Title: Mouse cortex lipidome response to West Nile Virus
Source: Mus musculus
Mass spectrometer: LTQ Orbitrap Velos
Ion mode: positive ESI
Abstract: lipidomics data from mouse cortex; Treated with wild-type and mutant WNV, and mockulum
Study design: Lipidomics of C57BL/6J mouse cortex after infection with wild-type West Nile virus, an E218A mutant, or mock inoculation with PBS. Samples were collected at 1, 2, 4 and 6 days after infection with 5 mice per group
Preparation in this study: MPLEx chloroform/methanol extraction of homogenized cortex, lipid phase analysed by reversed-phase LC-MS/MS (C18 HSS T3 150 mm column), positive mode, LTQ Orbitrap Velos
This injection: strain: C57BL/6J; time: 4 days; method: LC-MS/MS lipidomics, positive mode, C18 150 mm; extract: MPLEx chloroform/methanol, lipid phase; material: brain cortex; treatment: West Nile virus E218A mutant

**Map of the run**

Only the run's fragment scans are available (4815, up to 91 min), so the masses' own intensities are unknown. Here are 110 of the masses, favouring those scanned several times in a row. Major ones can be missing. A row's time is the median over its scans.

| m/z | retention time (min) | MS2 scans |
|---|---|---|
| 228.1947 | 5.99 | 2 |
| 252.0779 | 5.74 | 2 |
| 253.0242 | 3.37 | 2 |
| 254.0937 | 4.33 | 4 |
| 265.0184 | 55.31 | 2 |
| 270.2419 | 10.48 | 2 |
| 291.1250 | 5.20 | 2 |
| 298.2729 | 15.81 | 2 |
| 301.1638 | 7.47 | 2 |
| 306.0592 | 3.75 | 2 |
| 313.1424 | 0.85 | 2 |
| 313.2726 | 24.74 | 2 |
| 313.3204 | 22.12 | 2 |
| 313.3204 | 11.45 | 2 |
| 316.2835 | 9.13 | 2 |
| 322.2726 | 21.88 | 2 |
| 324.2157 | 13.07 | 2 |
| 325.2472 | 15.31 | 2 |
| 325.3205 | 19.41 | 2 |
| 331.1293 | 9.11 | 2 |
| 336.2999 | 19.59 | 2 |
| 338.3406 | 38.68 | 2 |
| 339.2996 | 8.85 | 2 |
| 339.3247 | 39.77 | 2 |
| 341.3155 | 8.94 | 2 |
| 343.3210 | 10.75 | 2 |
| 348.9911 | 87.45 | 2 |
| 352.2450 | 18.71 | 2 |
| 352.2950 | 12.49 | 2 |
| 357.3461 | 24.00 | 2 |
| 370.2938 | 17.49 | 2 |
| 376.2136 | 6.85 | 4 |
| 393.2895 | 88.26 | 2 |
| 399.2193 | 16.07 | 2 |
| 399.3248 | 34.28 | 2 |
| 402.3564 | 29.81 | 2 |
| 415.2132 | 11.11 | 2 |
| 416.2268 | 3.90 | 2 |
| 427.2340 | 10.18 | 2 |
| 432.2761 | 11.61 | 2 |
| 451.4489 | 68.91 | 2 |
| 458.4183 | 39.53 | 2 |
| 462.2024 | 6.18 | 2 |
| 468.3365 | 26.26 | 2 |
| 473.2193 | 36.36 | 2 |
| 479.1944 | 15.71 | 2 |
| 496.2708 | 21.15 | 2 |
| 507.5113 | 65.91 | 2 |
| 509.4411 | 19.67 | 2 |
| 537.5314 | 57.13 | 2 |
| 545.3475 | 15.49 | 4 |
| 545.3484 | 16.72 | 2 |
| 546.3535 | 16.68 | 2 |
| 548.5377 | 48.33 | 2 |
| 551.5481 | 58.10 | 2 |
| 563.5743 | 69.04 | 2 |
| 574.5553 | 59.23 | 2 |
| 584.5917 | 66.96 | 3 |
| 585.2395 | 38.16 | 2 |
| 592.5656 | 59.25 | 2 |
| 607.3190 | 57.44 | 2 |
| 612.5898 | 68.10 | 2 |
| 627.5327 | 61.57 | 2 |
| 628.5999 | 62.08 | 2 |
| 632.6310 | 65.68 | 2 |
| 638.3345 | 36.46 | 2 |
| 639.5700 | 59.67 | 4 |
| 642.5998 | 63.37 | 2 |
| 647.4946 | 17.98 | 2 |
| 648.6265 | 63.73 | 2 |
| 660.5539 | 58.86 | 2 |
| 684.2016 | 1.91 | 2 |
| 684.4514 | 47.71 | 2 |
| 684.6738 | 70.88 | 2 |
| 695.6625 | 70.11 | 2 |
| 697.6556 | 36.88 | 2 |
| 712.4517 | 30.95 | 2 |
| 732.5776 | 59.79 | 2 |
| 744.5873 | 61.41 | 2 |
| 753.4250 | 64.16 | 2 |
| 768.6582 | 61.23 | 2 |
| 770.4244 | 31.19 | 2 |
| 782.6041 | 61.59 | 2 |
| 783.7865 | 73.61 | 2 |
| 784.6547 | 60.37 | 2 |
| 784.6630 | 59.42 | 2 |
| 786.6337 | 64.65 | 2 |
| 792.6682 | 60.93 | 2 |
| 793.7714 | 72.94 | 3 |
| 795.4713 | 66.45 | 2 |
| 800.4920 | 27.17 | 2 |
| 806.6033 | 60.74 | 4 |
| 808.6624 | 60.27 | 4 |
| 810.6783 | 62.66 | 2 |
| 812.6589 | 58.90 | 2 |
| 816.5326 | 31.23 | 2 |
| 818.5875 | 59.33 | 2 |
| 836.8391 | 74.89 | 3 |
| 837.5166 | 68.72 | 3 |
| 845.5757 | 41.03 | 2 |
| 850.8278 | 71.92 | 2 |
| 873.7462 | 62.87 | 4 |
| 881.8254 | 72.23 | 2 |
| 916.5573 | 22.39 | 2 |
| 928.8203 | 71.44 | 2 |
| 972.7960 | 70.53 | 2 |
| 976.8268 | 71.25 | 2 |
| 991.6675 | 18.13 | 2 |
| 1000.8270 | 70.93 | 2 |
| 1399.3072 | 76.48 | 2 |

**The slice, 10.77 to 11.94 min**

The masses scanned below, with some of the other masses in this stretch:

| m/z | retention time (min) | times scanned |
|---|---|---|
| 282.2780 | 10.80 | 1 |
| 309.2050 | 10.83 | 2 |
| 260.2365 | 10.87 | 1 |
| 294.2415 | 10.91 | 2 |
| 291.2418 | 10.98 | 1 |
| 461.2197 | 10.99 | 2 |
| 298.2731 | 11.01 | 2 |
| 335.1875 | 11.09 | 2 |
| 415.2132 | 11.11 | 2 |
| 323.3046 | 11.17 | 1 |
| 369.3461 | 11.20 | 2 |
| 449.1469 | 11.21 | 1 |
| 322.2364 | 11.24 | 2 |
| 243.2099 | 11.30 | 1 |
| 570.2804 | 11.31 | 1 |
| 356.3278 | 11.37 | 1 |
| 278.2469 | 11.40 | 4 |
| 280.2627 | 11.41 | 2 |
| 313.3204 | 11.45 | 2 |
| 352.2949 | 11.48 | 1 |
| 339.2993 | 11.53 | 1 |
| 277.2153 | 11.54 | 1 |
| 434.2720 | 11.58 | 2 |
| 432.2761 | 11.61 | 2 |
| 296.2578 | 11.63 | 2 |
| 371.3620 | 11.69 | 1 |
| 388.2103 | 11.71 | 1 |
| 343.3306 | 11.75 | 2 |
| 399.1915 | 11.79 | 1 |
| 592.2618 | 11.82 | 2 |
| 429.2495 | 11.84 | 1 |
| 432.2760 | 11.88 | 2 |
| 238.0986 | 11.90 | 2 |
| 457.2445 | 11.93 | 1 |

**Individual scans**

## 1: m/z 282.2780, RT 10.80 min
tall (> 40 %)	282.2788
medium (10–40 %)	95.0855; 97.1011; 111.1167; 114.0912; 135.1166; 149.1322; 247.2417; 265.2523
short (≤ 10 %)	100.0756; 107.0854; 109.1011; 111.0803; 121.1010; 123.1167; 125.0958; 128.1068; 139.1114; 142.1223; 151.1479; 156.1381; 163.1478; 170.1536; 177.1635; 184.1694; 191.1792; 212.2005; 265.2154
A weak lead: FA 18:1 amide, C18H35NO, [M+H]+.
Peak assignments:
- m/z 95.0855 C7H11+
- m/z 97.1011 C7H13+
- m/z 100.0756 C5H10NO+
- m/z 107.0854 C8H11+
- m/z 109.1011 C8H13+
- m/z 111.0803 C7H11O+
- m/z 111.1167 C8H15+
- m/z 114.0912 C6H12NO+
- m/z 121.1010 C9H13+
- m/z 123.1167 C9H15+
- m/z 125.0958 C8H13O+
- m/z 128.1068 C7H14NO+
- m/z 135.1166 C10H15+
- m/z 139.1114 C9H15O+
- m/z 142.1223 C8H16NO+
- m/z 149.1322 C11H17+
- m/z 151.1479 C11H19+
- m/z 156.1381 C9H18NO+
- m/z 170.1536 C10H20NO+
- m/z 184.1694 C11H22NO+ loss of C7H14
- m/z 212.2005 C13H26NO+ loss of C5H10
- m/z 247.2417 C18H31+ loss of H2O + NH3
- m/z 265.2523 C18H33O+ loss of NH3
- m/z 282.2788 C18H36NO+ precursor

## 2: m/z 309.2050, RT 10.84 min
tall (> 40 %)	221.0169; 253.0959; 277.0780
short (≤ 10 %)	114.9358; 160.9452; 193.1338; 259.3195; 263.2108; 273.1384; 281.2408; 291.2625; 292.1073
The ion is C18H29O4+. A better scan would help confirm this. Much of the strong signal is not assigned to this ion.

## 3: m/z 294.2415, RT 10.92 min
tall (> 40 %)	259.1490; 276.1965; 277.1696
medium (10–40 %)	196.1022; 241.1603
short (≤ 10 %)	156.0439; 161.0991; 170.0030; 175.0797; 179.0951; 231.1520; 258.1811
The ion is C18H32NO2+. A better scan would help confirm this. Much of the strong signal is not assigned to this ion.

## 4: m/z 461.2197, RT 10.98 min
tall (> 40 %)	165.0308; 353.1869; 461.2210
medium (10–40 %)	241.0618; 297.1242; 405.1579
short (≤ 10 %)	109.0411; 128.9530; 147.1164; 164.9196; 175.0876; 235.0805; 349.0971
Ranked ion formulas (unconfirmed): C22H39O6P2+ 0.40. Precursor loses C4H8 to 405.1579.

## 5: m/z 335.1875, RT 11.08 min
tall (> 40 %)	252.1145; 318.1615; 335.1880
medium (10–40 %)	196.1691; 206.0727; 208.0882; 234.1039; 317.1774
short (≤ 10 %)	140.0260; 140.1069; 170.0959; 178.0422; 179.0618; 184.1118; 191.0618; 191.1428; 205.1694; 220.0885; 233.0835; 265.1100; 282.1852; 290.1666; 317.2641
C19H28ClN2O+; most likely C19H27ClN2O as [M+H]+. No structure assigned.
Peak assignments:
- m/z 140.0260 C7H7ClN+
- m/z 179.0618 C11H12Cl+
- m/z 184.1118 C13H14N+
- m/z 191.0618 C12H12Cl+
- m/z 191.1428 C13H19O+
- m/z 196.1691 C12H22NO+
- m/z 206.0727 C12H13ClN+
- m/z 208.0882 C12H15ClN+
- m/z 220.0885 C13H15ClN+
- m/z 233.0835 C13H14ClN2+
- m/z 234.1039 C14H17ClN+
- m/z 252.1145 C14H19ClNO+ loss of C5H9N
- m/z 290.1666 C18H25ClN+ loss of CH3NO
- m/z 317.1774 C19H26ClN2+ loss of H2O
- m/z 318.1615 C19H25ClNO+ loss of NH3
- m/z 335.1880 C19H28ClN2O+ precursor

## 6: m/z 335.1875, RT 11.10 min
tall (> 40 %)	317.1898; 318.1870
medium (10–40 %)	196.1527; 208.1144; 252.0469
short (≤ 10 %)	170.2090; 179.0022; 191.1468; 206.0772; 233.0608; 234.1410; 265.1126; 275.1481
The ion is C19H28ClN2O+. A better scan would help confirm this. Much of the strong signal is not assigned to this ion.

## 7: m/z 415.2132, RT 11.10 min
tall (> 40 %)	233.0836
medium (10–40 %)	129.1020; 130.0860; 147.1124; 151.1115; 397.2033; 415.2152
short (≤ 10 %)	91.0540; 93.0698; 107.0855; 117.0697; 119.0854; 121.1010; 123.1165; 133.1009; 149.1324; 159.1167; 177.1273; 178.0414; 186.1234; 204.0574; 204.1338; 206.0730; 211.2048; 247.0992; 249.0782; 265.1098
Tentative composition C24H32ClN2O2+.
Peak assignments:
- m/z 93.0698 C7H9+
- m/z 121.1010 C9H13+
- m/z 123.1165 C9H15+
- m/z 129.1020 C6H13N2O+
- m/z 130.0860 C6H12NO2+
- m/z 133.1009 C10H13+
- m/z 147.1124 C6H15N2O2+
- m/z 151.1115 C10H15O+
- m/z 159.1167 C12H15+
- m/z 177.1273 C12H17O+
- m/z 233.0836 C13H14ClN2+
- m/z 247.0992 C14H16ClN2+
- m/z 249.0782 C13H14ClN2O+
- m/z 397.2033 C24H30ClN2O+ loss of H2O
- m/z 415.2152 C24H32ClN2O2+ precursor

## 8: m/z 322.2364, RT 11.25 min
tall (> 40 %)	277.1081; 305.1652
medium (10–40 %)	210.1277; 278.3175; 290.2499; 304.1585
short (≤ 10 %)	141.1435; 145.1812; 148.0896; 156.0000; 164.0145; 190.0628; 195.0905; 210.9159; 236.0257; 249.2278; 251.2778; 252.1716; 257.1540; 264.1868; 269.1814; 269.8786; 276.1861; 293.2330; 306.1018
Tentative composition C19H32NO3+. Much of the strong signal is not assigned to this ion.

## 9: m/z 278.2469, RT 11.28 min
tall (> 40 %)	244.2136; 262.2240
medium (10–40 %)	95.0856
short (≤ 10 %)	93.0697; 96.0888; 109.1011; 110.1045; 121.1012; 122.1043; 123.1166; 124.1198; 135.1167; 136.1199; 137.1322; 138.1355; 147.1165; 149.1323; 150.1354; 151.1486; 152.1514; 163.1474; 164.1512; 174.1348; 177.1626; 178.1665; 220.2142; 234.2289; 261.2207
The ion is C18H32NO+. A better scan would help confirm this. Much of the strong signal is not assigned to this ion.

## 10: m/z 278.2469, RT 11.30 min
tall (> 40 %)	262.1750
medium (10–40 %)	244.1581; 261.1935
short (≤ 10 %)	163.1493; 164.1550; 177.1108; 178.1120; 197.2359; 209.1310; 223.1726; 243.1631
The ion is C18H32NO+. A better scan would help confirm this. Much of the strong signal is not assigned to this ion.

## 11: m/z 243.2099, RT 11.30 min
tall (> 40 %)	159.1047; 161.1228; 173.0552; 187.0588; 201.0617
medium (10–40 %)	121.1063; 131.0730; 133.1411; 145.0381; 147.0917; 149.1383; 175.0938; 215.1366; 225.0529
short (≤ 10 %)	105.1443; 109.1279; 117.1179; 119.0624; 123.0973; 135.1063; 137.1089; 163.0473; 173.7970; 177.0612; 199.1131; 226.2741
No annotation.

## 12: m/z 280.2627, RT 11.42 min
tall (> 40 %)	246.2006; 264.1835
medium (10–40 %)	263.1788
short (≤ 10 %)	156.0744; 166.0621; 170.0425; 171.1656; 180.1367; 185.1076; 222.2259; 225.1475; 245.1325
The ion is C18H34NO+. A better scan would help confirm this. Much of the strong signal is not assigned to this ion.

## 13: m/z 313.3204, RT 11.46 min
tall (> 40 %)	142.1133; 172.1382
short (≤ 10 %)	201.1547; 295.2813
The ion is C19H41N2O+. A better scan would help confirm this.

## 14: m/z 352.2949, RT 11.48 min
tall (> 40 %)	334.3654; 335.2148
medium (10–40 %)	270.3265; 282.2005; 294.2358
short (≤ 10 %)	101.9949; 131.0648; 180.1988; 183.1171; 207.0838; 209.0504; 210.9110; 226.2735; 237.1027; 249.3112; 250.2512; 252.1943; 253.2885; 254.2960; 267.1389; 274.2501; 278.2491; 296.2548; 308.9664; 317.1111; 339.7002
Tentative composition C20H38N3O2+. A better scan would help confirm this. Much of the strong signal is not assigned to this ion.

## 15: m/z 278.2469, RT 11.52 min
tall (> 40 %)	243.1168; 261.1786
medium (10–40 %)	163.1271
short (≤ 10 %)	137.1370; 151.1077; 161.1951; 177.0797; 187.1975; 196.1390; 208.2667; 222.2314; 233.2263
The ion is C18H32NO+. A better scan would help confirm this. Much of the strong signal is not assigned to this ion.

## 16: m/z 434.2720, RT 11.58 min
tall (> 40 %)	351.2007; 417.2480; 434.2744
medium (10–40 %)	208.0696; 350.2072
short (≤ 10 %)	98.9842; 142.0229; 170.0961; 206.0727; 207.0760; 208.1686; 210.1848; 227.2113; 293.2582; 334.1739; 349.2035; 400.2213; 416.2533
Fragments with one fitting formula: 170.0961 C12H12N+.

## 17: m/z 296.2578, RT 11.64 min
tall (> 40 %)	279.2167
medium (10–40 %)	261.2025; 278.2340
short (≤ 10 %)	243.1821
The ion is C18H34NO2+. A better scan would help confirm this.

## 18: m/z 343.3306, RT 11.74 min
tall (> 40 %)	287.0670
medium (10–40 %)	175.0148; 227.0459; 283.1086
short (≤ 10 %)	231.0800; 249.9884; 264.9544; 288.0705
Tentative composition C20H43N2O2+. A better scan would help confirm this. Much of the strong signal is not assigned to this ion.

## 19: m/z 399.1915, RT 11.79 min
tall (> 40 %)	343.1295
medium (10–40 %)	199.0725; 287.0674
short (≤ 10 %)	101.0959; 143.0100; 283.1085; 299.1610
Ranked ion formulas (unconfirmed): C20H32O6P+ 0.56; C25H28NaO3+ 0.08. The first would be C20H31O6P as [M+H]+. Assuming C20H32O6P+: peaks explained: 343.1295 C16H24O6P+, 287.0674 C12H16O6P+, 199.0725 C6H16O5P+. Precursor loses C4H8 to 343.1295.

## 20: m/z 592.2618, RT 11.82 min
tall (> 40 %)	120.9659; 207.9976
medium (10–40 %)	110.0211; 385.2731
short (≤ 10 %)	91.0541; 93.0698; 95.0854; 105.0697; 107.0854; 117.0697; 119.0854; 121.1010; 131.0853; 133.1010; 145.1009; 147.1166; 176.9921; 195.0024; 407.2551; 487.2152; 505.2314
Probably LPS 22:6, C28H44NO9P, as [M+Na]+.
Peak assignments:
- m/z 91.0541 C7H7+
- m/z 93.0698 C7H9+
- m/z 95.0854 C7H11+
- m/z 105.0697 C8H9+
- m/z 110.0211 C3H5NNaO2+
- m/z 119.0854 C9H11+
- m/z 131.0853 C10H11+
- m/z 207.9976 C3H8NNaO6P+
- m/z 385.2731 C25H37O3+
- m/z 505.2314 C25H39NaO7P+ loss of C3H5NO2

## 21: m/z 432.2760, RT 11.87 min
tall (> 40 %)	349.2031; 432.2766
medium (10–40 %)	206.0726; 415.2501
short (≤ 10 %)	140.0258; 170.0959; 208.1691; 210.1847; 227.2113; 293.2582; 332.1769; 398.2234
Ranked ion formulas (unconfirmed): C25H39ClN3O+ 0.75. The first would be C25H38ClN3O as [M+H]+. Assuming C25H39ClN3O+: assigned product ions: 415.2501 C25H36ClN2O+, 349.2031 C20H30ClN2O+, 332.1769 C20H27ClNO+, 293.2582 C18H33N2O+, 227.2113 C13H27N2O+, 210.1847 C13H24NO+, 206.0726 C12H13ClN+, 170.0959 C12H12N+, 140.0258 C7H7ClN+. Precursor loses NH3 to 415.2501.

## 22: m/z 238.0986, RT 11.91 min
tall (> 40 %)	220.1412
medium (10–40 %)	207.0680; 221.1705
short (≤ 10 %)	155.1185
The ion is C13H17ClNO+. A better scan would help confirm this. Much of the strong signal is not assigned to this ion.

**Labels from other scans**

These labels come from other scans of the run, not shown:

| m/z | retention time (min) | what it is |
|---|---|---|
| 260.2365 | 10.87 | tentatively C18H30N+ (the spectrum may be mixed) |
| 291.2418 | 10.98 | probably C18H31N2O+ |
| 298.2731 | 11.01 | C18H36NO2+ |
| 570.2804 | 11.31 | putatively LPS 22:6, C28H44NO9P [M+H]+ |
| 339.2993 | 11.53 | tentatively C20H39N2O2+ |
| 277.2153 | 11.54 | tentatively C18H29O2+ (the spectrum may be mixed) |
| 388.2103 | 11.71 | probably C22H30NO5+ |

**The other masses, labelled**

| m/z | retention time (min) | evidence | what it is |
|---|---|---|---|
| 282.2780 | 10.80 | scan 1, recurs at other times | tentatively FA 18:1 amide, C18H35NO [M+H]+, usually a lab contaminant (perhaps background, or a peak's tail) |
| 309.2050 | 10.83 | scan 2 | probably C18H29O4+ (the spectrum may be mixed) |
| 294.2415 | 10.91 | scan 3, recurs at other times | probably C18H32NO2+ (the spectrum may be mixed) (perhaps background, or a peak's tail) |
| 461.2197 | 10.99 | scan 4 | no label |
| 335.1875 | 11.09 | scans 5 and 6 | probably C19H27ClN2O [M+H]+ |
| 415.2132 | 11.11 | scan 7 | tentatively C24H32ClN2O2+ |
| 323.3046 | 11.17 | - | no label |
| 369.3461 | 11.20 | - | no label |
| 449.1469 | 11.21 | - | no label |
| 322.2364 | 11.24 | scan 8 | tentatively C19H32NO3+ (the spectrum may be mixed) |
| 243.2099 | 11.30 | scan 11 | no label |
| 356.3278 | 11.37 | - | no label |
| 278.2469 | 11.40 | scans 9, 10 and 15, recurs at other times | probably C18H32NO+ (the spectrum may be mixed) (perhaps background, or a peak's tail) |
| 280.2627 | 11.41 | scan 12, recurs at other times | probably C18H34NO+ (the spectrum may be mixed) (perhaps background, or a peak's tail) |
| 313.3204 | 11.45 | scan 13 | probably C19H41N2O+ |
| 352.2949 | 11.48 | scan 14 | tentatively C20H38N3O2+ (the spectrum may be mixed) |
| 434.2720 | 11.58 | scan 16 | no label |
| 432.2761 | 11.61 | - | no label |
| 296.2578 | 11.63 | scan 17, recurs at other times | probably C18H34NO2+ (perhaps background, or a peak's tail) |
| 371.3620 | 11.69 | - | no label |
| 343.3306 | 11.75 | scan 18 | tentatively C20H43N2O2+ (the spectrum may be mixed) |
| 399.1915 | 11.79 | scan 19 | no label |
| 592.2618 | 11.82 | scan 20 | likely LPS 22:6, C28H44NO9P [M+Na]+ |
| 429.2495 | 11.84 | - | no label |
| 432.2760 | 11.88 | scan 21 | no label |
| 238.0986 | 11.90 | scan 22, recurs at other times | probably C13H17ClNO+ (the spectrum may be mixed) (perhaps background, or a peak's tail) |
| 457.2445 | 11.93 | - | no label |